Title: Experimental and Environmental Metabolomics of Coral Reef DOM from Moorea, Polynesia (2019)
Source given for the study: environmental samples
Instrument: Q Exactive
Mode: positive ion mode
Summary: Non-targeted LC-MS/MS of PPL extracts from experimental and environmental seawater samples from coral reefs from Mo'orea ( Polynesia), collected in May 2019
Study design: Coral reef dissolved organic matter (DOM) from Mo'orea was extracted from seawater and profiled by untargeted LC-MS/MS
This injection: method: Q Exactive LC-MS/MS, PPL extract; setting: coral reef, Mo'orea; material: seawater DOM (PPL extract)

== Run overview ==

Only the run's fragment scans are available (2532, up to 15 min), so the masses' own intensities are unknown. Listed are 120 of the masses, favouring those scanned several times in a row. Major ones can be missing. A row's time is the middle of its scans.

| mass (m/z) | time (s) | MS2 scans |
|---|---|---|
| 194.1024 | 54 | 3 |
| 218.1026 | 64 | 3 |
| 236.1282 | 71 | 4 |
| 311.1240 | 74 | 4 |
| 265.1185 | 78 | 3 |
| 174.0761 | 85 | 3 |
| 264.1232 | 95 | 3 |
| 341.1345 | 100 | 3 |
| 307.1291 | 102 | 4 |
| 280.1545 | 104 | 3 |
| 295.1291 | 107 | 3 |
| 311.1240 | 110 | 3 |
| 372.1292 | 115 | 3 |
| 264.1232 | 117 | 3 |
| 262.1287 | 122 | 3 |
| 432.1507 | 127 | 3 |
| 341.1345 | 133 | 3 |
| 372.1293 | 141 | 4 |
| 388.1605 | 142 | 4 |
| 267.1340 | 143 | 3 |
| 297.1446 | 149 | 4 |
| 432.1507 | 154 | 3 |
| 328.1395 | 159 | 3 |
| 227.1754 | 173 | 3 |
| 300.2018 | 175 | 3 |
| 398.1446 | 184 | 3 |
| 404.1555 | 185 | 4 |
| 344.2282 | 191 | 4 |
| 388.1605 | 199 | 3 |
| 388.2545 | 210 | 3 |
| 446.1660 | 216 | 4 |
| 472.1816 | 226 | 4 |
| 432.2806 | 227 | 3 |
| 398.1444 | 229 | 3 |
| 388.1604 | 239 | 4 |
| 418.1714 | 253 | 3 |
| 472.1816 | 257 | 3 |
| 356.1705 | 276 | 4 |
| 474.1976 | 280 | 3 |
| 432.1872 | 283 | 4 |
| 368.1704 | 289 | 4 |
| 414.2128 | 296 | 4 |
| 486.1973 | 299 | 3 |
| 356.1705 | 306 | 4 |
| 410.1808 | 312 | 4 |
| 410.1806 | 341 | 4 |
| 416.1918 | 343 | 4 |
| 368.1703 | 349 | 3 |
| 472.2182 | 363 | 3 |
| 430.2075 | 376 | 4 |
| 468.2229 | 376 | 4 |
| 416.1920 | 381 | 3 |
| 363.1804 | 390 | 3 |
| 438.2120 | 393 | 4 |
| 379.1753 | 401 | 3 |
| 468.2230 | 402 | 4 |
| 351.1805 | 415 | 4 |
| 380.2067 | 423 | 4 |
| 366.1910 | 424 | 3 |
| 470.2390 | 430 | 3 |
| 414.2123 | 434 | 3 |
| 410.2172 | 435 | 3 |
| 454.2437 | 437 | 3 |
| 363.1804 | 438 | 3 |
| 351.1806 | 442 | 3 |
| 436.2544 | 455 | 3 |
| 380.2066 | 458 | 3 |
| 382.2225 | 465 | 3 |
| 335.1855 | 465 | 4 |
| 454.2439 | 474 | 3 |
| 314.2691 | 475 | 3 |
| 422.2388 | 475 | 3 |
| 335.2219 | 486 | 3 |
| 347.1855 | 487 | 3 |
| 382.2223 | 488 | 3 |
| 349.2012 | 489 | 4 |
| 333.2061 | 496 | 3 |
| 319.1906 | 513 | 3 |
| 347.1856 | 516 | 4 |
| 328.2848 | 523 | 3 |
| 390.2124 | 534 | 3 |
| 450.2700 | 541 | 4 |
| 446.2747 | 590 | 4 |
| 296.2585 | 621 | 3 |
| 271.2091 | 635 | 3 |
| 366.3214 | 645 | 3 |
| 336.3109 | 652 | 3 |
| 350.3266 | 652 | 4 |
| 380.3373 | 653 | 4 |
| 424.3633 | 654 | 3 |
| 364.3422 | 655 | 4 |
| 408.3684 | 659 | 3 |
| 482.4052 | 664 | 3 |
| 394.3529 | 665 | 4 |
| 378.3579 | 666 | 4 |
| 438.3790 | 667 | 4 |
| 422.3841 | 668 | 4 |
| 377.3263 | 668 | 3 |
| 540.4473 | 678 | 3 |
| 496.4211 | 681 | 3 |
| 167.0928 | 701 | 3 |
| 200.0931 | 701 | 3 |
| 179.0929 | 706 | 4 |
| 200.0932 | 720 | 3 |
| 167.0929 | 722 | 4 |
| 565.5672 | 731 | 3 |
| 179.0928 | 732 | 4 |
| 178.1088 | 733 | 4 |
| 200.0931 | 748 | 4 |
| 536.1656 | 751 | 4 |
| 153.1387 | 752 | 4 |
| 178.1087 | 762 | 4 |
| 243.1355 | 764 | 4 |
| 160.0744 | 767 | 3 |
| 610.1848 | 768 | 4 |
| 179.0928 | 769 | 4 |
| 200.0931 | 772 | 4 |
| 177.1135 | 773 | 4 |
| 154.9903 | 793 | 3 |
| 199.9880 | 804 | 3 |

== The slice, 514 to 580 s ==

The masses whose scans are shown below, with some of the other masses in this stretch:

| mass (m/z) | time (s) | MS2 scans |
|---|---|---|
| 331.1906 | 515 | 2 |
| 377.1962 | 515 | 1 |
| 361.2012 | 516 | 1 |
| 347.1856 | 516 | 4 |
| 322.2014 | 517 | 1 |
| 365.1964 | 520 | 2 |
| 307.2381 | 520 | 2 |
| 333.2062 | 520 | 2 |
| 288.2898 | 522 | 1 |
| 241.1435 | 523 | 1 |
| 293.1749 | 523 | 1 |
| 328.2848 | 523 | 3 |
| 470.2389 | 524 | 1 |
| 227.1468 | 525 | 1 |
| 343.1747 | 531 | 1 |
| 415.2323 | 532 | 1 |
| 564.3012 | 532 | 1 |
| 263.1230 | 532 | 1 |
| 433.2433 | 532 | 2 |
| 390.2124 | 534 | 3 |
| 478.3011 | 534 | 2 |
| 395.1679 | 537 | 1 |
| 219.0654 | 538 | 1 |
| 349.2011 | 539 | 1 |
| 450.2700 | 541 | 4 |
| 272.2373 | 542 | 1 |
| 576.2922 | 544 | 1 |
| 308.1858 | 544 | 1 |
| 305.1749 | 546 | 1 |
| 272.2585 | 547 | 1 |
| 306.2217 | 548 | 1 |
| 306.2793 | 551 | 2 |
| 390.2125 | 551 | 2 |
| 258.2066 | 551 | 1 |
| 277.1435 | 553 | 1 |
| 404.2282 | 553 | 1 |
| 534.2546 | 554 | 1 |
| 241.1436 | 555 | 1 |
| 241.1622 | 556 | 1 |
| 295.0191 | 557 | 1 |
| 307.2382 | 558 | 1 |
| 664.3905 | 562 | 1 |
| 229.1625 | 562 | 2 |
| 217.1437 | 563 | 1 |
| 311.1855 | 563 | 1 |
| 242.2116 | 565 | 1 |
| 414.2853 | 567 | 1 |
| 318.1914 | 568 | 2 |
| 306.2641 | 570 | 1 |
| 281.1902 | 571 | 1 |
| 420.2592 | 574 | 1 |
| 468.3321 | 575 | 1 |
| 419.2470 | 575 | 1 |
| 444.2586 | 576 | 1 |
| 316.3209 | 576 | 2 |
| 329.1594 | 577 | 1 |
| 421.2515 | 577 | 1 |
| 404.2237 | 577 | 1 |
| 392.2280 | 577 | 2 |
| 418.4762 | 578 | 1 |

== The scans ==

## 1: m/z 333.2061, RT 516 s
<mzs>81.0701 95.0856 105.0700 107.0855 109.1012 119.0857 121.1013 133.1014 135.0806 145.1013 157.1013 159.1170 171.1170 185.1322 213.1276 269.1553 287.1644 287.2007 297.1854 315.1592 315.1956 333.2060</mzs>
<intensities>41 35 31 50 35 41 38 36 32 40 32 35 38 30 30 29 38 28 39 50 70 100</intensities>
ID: Ion C20H29O4+, likely [M+H]+ of C20H28O4; structure open. (p = 0.88).
Peak formulas, by exact mass: 81.0701 C6H9+; 95.0856 C7H11+; 105.0700 C8H9+; 107.0855 C8H11+; 109.1012 C8H13+; 119.0857 C9H11+; 121.1013 C9H13+; 133.1014 C10H13+; 135.0806 C9H11O+; 145.1013 C11H13+; 157.1013 C12H13+; 159.1170 C12H15+; 171.1170 C13H15+; 185.1322 C14H17+; 213.1276 C15H17O+; 287.1644 C18H23O3+; 287.2007 C19H27O2+; 297.1854 C20H25O2+; 315.1956 C20H27O3+; 333.2060 C20H29O4+ (precursor)

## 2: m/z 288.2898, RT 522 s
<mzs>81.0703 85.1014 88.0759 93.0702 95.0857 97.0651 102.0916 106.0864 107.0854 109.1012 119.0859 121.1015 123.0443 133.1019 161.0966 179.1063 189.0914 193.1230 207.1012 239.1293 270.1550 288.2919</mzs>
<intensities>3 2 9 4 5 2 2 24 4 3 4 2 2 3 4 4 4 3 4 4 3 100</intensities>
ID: Tentative formulas, best first: C17H38NO2+ 0.83. If right, neutral C17H37NO2, [M+H]+. Under C17H38NO2+: peaks explained: 121.1015 C9H13+, 109.1012 C8H13+, 107.0854 C8H11+, 106.0864 C4H12NO2+, 102.0916 C5H12NO+, 97.0651 C6H9O+, 95.0857 C7H11+, 93.0702 C7H9+, 88.0759 C4H10NO+, 85.1014 C6H13+, 81.0703 C6H9+.

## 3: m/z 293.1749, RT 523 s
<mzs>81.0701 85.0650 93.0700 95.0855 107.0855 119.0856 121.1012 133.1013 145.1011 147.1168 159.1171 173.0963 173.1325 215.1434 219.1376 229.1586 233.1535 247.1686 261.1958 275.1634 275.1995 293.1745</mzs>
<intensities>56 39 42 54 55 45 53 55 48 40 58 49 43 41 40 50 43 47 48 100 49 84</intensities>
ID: Composition C17H25O4+; not identified further. (p = 1.00).
Peak formulas, by exact mass: 81.0701 C6H9+; 85.0650 C5H9O+; 93.0700 C7H9+; 95.0855 C7H11+; 107.0855 C8H11+; 119.0856 C9H11+; 121.1012 C9H13+; 133.1013 C10H13+; 145.1011 C11H13+; 147.1168 C11H15+; 159.1171 C12H15+; 173.0963 C12H13O+; 173.1325 C13H17+; 215.1434 C15H19O+; 219.1376 C14H19O2+; 229.1586 C16H21O+; 233.1535 C15H21O2+; 247.1686 C16H23O2+; 293.1745 C17H25O4+ (precursor)

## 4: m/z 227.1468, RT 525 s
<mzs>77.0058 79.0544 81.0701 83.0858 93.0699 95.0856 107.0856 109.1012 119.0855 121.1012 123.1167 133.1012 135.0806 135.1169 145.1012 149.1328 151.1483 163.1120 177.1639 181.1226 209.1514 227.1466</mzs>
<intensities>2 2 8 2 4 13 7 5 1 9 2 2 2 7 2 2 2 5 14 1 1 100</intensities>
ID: Ion C13H23OS+, likely [M+H]+ of C13H22OS; structure open. (p = 0.86).
Peak formulas, by exact mass: 77.0058 C2H5OS+; 79.0544 C6H7+; 81.0701 C6H9+; 83.0858 C6H11+; 93.0699 C7H9+; 95.0856 C7H11+; 107.0856 C8H11+; 109.1012 C8H13+; 119.0855 C9H11+; 121.1012 C9H13+; 123.1167 C9H15+; 133.1012 C10H13+; 135.0806 C9H11O+; 135.1169 C10H15+; 145.1012 C11H13+; 149.1328 C11H17+; 151.1483 C11H19+; 163.1120 C11H15O+; 177.1639 C13H21+; 227.1466 C13H23OS+ (precursor)

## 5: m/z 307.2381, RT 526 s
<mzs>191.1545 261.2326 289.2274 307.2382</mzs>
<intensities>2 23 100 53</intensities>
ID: Ion C18H31N2O2+, likely [M+H]+ of C18H30N2O2; structure open. (p = 0.80).
Peak formulas, by exact mass: 261.2326 C17H29N2+; 289.2274 C18H29N2O+; 307.2382 C18H31N2O2+ (precursor)

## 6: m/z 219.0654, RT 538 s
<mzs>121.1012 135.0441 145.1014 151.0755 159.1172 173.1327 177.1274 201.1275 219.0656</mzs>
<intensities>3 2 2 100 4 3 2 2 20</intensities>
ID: Tentative composition C12H11O4+. (p = 0.77)

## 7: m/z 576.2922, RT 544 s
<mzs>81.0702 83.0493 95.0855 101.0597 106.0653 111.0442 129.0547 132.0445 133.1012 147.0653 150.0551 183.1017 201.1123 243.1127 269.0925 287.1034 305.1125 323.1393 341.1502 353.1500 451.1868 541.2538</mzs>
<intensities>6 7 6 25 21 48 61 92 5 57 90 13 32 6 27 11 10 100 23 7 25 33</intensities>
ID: Ion C29H42N3O9+, likely [M+NH4]+ of C29H38N2O9; structure open. (p = 0.90).
Peak formulas, by exact mass: 81.0702 C6H9+; 83.0493 C5H7O+; 95.0855 C7H11+; 101.0597 C5H9O2+; 106.0653 C7H8N+; 111.0442 C6H7O2+; 129.0547 C6H9O3+; 132.0445 C8H6NO+; 133.1012 C10H13+; 147.0653 C6H11O4+; 150.0551 C8H8NO2+; 183.1017 C10H15O3+; 201.1123 C10H17O4+; 243.1127 C14H15N2O2+; 269.0925 C15H13N2O3+; 287.1034 C15H15N2O4+; 305.1125 C15H17N2O5+; 323.1393 C19H19N2O3+; 341.1502 C19H21N2O4+; 353.1500 C20H21N2O4+; 541.2538 C29H37N2O8+

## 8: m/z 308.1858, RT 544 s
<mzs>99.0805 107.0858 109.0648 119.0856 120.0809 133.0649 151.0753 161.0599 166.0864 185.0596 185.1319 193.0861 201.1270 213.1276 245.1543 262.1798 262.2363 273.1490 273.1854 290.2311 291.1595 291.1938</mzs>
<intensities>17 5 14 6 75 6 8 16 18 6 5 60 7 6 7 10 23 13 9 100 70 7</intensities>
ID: Composition C17H26NO4+; not identified further. (p = 0.99).
Peak formulas, by exact mass: 99.0805 C6H11O+; 107.0858 C8H11+; 109.0648 C7H9O+; 119.0856 C9H11+; 133.0649 C9H9O+; 151.0753 C9H11O2+; 161.0599 C10H9O2+; 166.0864 C9H12NO2+; 185.1319 C14H17+; 193.0861 C11H13O3+; 201.1270 C14H17O+; 213.1276 C15H17O+; 245.1543 C16H21O2+; 262.1798 C16H24NO2+; 273.1490 C17H21O3+; 291.1595 C17H23O4+

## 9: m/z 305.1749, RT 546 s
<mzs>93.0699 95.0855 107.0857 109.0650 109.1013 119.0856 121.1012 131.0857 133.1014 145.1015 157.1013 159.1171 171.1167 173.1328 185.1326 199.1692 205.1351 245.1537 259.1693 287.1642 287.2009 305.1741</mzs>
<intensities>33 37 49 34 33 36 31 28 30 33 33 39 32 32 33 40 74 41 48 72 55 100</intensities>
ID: Composition C18H25O4+; not identified further. (p = 1.00).
Peak formulas, by exact mass: 93.0699 C7H9+; 95.0855 C7H11+; 107.0857 C8H11+; 109.0650 C7H9O+; 109.1013 C8H13+; 119.0856 C9H11+; 121.1012 C9H13+; 131.0857 C10H11+; 133.1014 C10H13+; 145.1015 C11H13+; 157.1013 C12H13+; 159.1171 C12H15+; 171.1167 C13H15+; 173.1328 C13H17+; 185.1326 C14H17+; 245.1537 C16H21O2+; 259.1693 C17H23O2+; 287.1642 C18H23O3+; 305.1741 C18H25O4+ (precursor)

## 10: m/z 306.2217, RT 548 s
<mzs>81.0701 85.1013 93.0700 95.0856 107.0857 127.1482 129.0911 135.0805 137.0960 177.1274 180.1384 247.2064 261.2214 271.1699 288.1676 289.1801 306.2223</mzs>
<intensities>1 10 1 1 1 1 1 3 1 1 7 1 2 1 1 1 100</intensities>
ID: By mass alone: 129.0911 C7H13O2+, 127.1482 C9H19+, 107.0857 C8H11+, 95.0856 C7H11+, 93.0700 C7H9+, 85.1013 C6H13+, 81.0701 C6H9+.

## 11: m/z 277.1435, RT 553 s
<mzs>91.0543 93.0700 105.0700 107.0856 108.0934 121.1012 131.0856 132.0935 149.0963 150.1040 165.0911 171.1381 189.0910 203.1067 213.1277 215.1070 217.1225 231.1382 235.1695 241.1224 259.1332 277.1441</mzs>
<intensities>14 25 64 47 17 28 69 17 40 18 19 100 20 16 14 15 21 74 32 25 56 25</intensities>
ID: Composition C16H21O4+; not identified further. (p = 1.00).
Peak formulas, by exact mass: 91.0543 C7H7+; 93.0700 C7H9+; 105.0700 C8H9+; 107.0856 C8H11+; 121.1012 C9H13+; 131.0856 C10H11+; 132.0935 C10H12+•; 149.0963 C10H13O+; 150.1040 C10H14O+•; 165.0911 C10H13O2+; 189.0910 C12H13O2+; 203.1067 C13H15O2+; 213.1277 C15H17O+; 215.1070 C14H15O2+; 217.1225 C14H17O2+; 231.1382 C15H19O2+; 241.1224 C16H17O2+; 259.1332 C16H19O3+; 277.1441 C16H21O4+ (precursor)

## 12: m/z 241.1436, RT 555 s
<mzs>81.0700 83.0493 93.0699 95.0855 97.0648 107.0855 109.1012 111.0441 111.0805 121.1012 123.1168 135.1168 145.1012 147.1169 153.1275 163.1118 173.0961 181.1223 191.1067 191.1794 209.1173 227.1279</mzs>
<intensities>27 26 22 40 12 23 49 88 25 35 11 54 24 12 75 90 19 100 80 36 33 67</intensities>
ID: Ion C13H21O4+, likely [M+H]+ of C13H20O4; structure open. (p = 0.71).
Structure candidates for C13H20O4 [M+H]+, most likely first: methyl 7-(3-hydroxy-5-oxocyclopenten-1-yl)heptanoate, COC(=O)CCCCCCC1=CC(O)CC1=O (0.09); methyl 7-(2,5-dioxocyclopentyl)heptanoate, COC(=O)CCCCCCC1C(=O)CCC1=O (0.09); methyl 7-(2-methyl-5-oxo-2H-furan-4-yl)heptanoate, COC(=O)CCCCCCC1=CC(C)OC1=O (0.04); methyl 7-(4-hydroxy-5-oxocyclopenten-1-yl)heptanoate, COC(=O)CCCCCCC1=CCC(O)C1=O (0.04); something else (0.74)
Peak formulas, by exact mass: 81.0700 C6H9+; 83.0493 C5H7O+; 93.0699 C7H9+; 95.0855 C7H11+; 97.0648 C6H9O+; 107.0855 C8H11+; 109.1012 C8H13+; 111.0441 C6H7O2+; 111.0805 C7H11O+; 121.1012 C9H13+; 123.1168 C9H15+; 135.1168 C10H15+; 145.1012 C11H13+; 147.1169 C11H15+; 153.1275 C10H17O+; 163.1118 C11H15O+; 173.0961 C12H13O+; 181.1223 C11H17O2+; 191.1067 C12H15O2+; 209.1173 C12H17O3+; 227.1279 C12H19O4+

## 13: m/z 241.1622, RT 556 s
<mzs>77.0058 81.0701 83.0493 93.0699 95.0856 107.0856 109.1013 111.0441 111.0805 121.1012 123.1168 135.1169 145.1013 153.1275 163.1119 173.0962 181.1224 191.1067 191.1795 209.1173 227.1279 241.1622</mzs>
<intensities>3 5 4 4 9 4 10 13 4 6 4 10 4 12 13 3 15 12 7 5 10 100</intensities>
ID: Ion C14H25OS+, likely [M+H]+ of C14H24OS; structure open. A better scan would help confirm this. (p = 0.82).
Peak formulas, by exact mass: 77.0058 C2H5OS+; 81.0701 C6H9+; 83.0493 C5H7O+; 93.0699 C7H9+; 95.0856 C7H11+; 107.0856 C8H11+; 109.1013 C8H13+; 111.0805 C7H11O+; 121.1012 C9H13+; 123.1168 C9H15+; 135.1169 C10H15+; 145.1013 C11H13+; 153.1275 C10H17O+; 163.1119 C11H15O+; 191.1795 C14H23+; 241.1622 C14H25OS+ (precursor)

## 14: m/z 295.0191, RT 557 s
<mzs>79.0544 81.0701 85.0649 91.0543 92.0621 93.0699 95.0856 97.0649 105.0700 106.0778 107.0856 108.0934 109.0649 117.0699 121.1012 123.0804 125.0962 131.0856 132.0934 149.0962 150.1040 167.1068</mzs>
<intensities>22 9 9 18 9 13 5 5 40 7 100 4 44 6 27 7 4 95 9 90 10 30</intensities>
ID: By mass alone: 93.0699 C7H9+, 91.0543 C7H7+, 85.0649 C5H9O+, 81.0701 C6H9+, 79.0544 C6H7+.

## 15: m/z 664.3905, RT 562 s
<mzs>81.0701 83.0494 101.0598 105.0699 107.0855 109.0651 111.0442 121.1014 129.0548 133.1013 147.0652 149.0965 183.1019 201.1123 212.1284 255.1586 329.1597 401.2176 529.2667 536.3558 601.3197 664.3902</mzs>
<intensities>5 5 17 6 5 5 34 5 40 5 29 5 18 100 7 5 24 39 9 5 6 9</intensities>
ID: Ion C32H58NO13+, likely [M+NH4]+ of C32H54O13; structure open. (p = 0.89).
Peak formulas, by exact mass: 81.0701 C6H9+; 83.0494 C5H7O+; 101.0598 C5H9O2+; 105.0699 C8H9+; 107.0855 C8H11+; 109.0651 C7H9O+; 111.0442 C6H7O2+; 121.1014 C9H13+; 129.0548 C6H9O3+; 133.1013 C10H13+; 147.0652 C6H11O4+; 149.0965 C10H13O+; 183.1019 C10H15O3+; 201.1123 C10H17O4+; 212.1284 C11H18NO3+; 255.1586 C14H23O4+; 329.1597 C16H25O7+; 401.2176 C20H33O8+; 664.3902 C32H58NO13+ (precursor)

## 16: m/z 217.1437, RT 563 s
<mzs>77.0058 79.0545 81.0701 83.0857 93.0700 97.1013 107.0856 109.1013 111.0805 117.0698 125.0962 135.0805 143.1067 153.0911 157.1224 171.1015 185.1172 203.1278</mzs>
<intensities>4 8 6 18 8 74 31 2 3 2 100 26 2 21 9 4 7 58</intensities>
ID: Likely Dimethyl azelate, COC(=O)CCCCCCCC(=O)OC (C11H20O4, [M+H]+). (p = 0.71). Likely class: Fatty Acyls.
Structure candidates for C11H20O4 [M+H]+, most likely first: Dimethyl azelate, COC(=O)CCCCCCCC(=O)OC (0.71); 10-Methoxy-10-oxodecanoic acid, COC(=O)CCCCCCCCC(=O)O (0.04); something else (0.25)
Peak formulas, by exact mass: 79.0545 C6H7+; 81.0701 C6H9+; 83.0857 C6H11+; 93.0700 C7H9+; 97.1013 C7H13+; 107.0856 C8H11+; 125.0962 C8H13O+; 135.0805 C9H11O+; 153.0911 C9H13O2+; 157.1224 C9H17O2+ (piece *CCCCCCCC(=O)OC); 171.1015 C9H15O3+; 185.1172 C10H17O3+; 203.1278 C10H19O4+

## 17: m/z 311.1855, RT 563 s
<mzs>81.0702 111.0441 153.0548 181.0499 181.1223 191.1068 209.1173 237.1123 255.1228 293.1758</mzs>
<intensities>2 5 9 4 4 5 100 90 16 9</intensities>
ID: Ion C17H27O5+, likely [M+H]+ of C17H26O5; structure open. (p = 0.83).
Peak formulas, by exact mass: 111.0441 C6H7O2+; 153.0548 C8H9O3+; 181.0499 C9H9O4+; 191.1068 C12H15O2+; 209.1173 C12H17O3+; 237.1123 C13H17O4+; 255.1228 C13H19O5+; 293.1758 C17H25O4+

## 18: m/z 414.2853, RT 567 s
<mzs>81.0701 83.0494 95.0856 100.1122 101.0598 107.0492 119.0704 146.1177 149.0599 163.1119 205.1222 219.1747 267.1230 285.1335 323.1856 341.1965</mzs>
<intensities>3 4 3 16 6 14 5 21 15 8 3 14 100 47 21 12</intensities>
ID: Composition C22H40NO6+; not identified further. (p = 0.99).
Peak formulas, by exact mass: 83.0494 C5H7O+; 101.0598 C5H9O2+; 107.0492 C7H7O+; 119.0704 C5H11O3+; 149.0599 C9H9O2+; 163.1119 C11H15O+; 219.1747 C15H23O+; 285.1335 C14H21O6+; 341.1965 C18H29O6+

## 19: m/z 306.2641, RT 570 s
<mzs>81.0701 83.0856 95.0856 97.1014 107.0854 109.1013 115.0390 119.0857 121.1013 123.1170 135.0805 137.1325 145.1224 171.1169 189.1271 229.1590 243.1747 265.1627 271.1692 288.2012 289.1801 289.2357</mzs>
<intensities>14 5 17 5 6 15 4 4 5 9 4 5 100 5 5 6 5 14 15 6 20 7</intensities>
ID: Tentative composition C16H36NO4+. (p = 0.67).
Peak formulas, by exact mass: 81.0701 C6H9+; 83.0856 C6H11+; 95.0856 C7H11+; 97.1014 C7H13+; 107.0854 C8H11+; 109.1013 C8H13+; 115.0390 C5H7O3+; 119.0857 C9H11+; 121.1013 C9H13+; 123.1170 C9H15+; 135.0805 C9H11O+; 137.1325 C10H17+; 145.1224 C8H17O2+

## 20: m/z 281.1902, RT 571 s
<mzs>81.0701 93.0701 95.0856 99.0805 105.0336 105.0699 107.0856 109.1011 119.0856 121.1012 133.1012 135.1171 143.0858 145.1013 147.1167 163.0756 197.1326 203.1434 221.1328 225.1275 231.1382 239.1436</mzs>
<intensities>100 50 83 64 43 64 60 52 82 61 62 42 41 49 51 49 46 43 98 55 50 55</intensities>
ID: Tentative composition C20H25O+. (p = 0.80).
Peak formulas, by exact mass: 81.0701 C6H9+; 93.0701 C7H9+; 95.0856 C7H11+; 99.0805 C6H11O+; 105.0336 C7H5O+; 105.0699 C8H9+; 107.0856 C8H11+; 109.1011 C8H13+; 119.0856 C9H11+; 121.1012 C9H13+; 133.1012 C10H13+; 135.1171 C10H15+; 143.0858 C11H11+; 145.1013 C11H13+; 147.1167 C11H15+; 197.1326 C15H17+; 203.1434 C14H19O+; 221.1328 C17H17+; 225.1275 C16H17O+; 239.1436 C17H19O+

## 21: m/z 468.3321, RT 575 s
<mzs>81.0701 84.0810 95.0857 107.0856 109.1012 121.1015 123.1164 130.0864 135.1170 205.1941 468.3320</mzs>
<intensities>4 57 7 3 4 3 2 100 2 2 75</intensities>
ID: Tentative composition C26H46NO6+. (p = 0.53).
Peak formulas, by exact mass: 81.0701 C6H9+; 84.0810 C5H10N+; 95.0857 C7H11+; 130.0864 C6H12NO2+; 468.3320 C26H46NO6+ (precursor)

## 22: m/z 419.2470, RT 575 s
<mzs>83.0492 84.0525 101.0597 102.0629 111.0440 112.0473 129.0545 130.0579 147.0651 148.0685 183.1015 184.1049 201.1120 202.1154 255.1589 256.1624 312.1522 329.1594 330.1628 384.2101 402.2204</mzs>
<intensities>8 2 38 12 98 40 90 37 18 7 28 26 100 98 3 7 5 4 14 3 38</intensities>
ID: Ion C20H36NO8+, likely [M+NH4]+ of C20H32O8; structure open. The selected precursor is its M+1 isotope peak. (p = 0.91)

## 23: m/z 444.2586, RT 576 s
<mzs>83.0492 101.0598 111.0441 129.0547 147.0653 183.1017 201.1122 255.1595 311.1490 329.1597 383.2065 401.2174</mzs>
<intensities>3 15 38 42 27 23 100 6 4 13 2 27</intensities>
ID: Tentative composition C20H39NNaO8+. Another ion of the same compound would help confirm this. (p = 0.74).
Peak formulas, by exact mass: 101.0598 C5H9O2+; 111.0441 C6H7O2+; 129.0547 C6H9O3+; 147.0653 C6H11O4+; 183.1017 C10H15O3+; 201.1122 C10H17O4+; 255.1595 C14H23O4+

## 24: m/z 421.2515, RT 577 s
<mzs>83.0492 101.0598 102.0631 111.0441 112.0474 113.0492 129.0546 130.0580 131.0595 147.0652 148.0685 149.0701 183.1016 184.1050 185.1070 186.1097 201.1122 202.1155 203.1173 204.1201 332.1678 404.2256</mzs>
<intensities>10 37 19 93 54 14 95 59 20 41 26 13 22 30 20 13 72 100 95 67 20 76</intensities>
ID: Probably not a sample metabolite as such: magnesium adduct ion, MgC18H39NO8+. (p = 0.69)

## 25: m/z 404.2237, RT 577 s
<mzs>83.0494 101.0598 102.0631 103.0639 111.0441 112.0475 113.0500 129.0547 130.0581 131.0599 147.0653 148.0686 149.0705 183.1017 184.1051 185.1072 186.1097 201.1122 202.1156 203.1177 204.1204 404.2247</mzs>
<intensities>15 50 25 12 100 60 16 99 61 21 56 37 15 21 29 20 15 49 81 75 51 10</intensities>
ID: By mass alone: 147.0653 C6H11O4+, 129.0547 C6H9O3+, 111.0441 C6H7O2+, 101.0598 C5H9O2+, 83.0494 C5H7O+.

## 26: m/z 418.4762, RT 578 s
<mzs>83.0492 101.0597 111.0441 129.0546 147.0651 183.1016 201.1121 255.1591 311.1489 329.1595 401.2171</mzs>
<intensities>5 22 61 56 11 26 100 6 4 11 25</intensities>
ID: By mass alone: 147.0651 C6H11O4+, 129.0546 C6H9O3+, 111.0441 C6H7O2+, 101.0597 C5H9O2+.

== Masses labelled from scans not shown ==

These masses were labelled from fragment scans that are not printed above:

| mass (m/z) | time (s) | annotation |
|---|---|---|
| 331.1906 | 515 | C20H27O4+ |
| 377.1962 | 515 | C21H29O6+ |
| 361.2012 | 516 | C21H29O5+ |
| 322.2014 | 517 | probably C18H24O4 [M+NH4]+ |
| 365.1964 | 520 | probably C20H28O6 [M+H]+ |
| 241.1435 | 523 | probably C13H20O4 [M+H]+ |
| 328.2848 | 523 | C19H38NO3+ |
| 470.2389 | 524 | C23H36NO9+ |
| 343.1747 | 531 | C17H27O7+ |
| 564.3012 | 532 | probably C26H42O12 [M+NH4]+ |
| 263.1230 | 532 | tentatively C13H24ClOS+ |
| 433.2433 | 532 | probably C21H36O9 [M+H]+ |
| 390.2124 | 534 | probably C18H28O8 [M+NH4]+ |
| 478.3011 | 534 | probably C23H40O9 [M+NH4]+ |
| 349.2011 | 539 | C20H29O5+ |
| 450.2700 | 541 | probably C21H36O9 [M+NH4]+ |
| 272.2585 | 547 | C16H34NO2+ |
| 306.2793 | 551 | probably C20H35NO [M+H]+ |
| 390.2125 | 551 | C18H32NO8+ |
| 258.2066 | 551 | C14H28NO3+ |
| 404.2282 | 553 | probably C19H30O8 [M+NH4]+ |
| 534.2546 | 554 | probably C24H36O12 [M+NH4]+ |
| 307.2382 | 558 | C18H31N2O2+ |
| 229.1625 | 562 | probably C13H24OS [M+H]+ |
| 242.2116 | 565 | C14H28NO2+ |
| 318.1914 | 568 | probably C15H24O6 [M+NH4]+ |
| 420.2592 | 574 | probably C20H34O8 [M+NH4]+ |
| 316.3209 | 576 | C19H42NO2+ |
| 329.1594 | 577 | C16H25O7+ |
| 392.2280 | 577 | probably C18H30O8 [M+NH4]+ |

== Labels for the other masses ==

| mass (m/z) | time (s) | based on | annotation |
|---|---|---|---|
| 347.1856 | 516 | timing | probably [M+H-H2O]+ of the molecule that gives 365.1964 (C20H28O6) |
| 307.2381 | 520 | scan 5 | probably C18H30N2O2 [M+H]+ |
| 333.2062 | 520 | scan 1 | probably C20H28O4 [M+H]+ |
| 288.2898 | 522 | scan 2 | unknown |
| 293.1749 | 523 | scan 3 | C17H25O4+ |
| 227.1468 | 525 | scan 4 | probably C13H22OS [M+H]+ |
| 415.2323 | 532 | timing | probably [M+H-H2O]+ of the molecule that gives 433.2433 (C21H36O9) |
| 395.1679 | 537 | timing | probably [M+Na]+ of the molecule that gives 390.2124 (C18H28O8) |
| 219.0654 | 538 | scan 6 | tentatively C12H11O4+ |
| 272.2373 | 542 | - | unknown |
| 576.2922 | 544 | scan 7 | probably C29H38N2O9 [M+NH4]+ |
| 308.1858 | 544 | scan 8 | C17H26NO4+ |
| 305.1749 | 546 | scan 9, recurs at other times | C18H25O4+ (perhaps background, or a peak's tail) |
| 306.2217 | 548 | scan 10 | unknown |
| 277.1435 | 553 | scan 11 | C16H21O4+ |
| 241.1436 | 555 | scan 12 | probably C13H20O4 [M+H]+ |
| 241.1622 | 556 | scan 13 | probably C14H24OS [M+H]+ |
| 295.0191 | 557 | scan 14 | unknown |
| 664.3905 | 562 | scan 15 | probably C32H54O13 [M+NH4]+ |
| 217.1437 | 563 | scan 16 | likely Dimethyl azelate, C11H20O4 [M+H]+ |
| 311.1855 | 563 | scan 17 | probably C17H26O5 [M+H]+ |
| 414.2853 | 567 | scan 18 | C22H40NO6+ |
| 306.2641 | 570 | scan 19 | tentatively C16H36NO4+ |
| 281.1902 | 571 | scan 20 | tentatively C20H25O+ |
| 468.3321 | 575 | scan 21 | tentatively C26H46NO6+ |
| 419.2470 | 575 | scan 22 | perhaps an isotope peak of C20H36NO8+ |
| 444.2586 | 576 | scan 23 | tentatively C20H39NNaO8+ |
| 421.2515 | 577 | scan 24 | probably a magnesium adduct ion |
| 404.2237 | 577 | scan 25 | unknown |
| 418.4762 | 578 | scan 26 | unknown |

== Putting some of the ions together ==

- At 520 s, 2 masses probably come from one molecule, C20H28O6: 365.1964 [M+H]+ and 347.1856 [M+H-H2O]+.
- At 532 s, 2 masses probably come from one molecule, C21H36O9: 433.2433 [M+H]+ and 415.2323 [M+H-H2O]+.
- At 534 s, 2 masses probably come from one molecule, C18H28O8: 390.2124 [M+NH4]+ and 395.1679 [M+Na]+.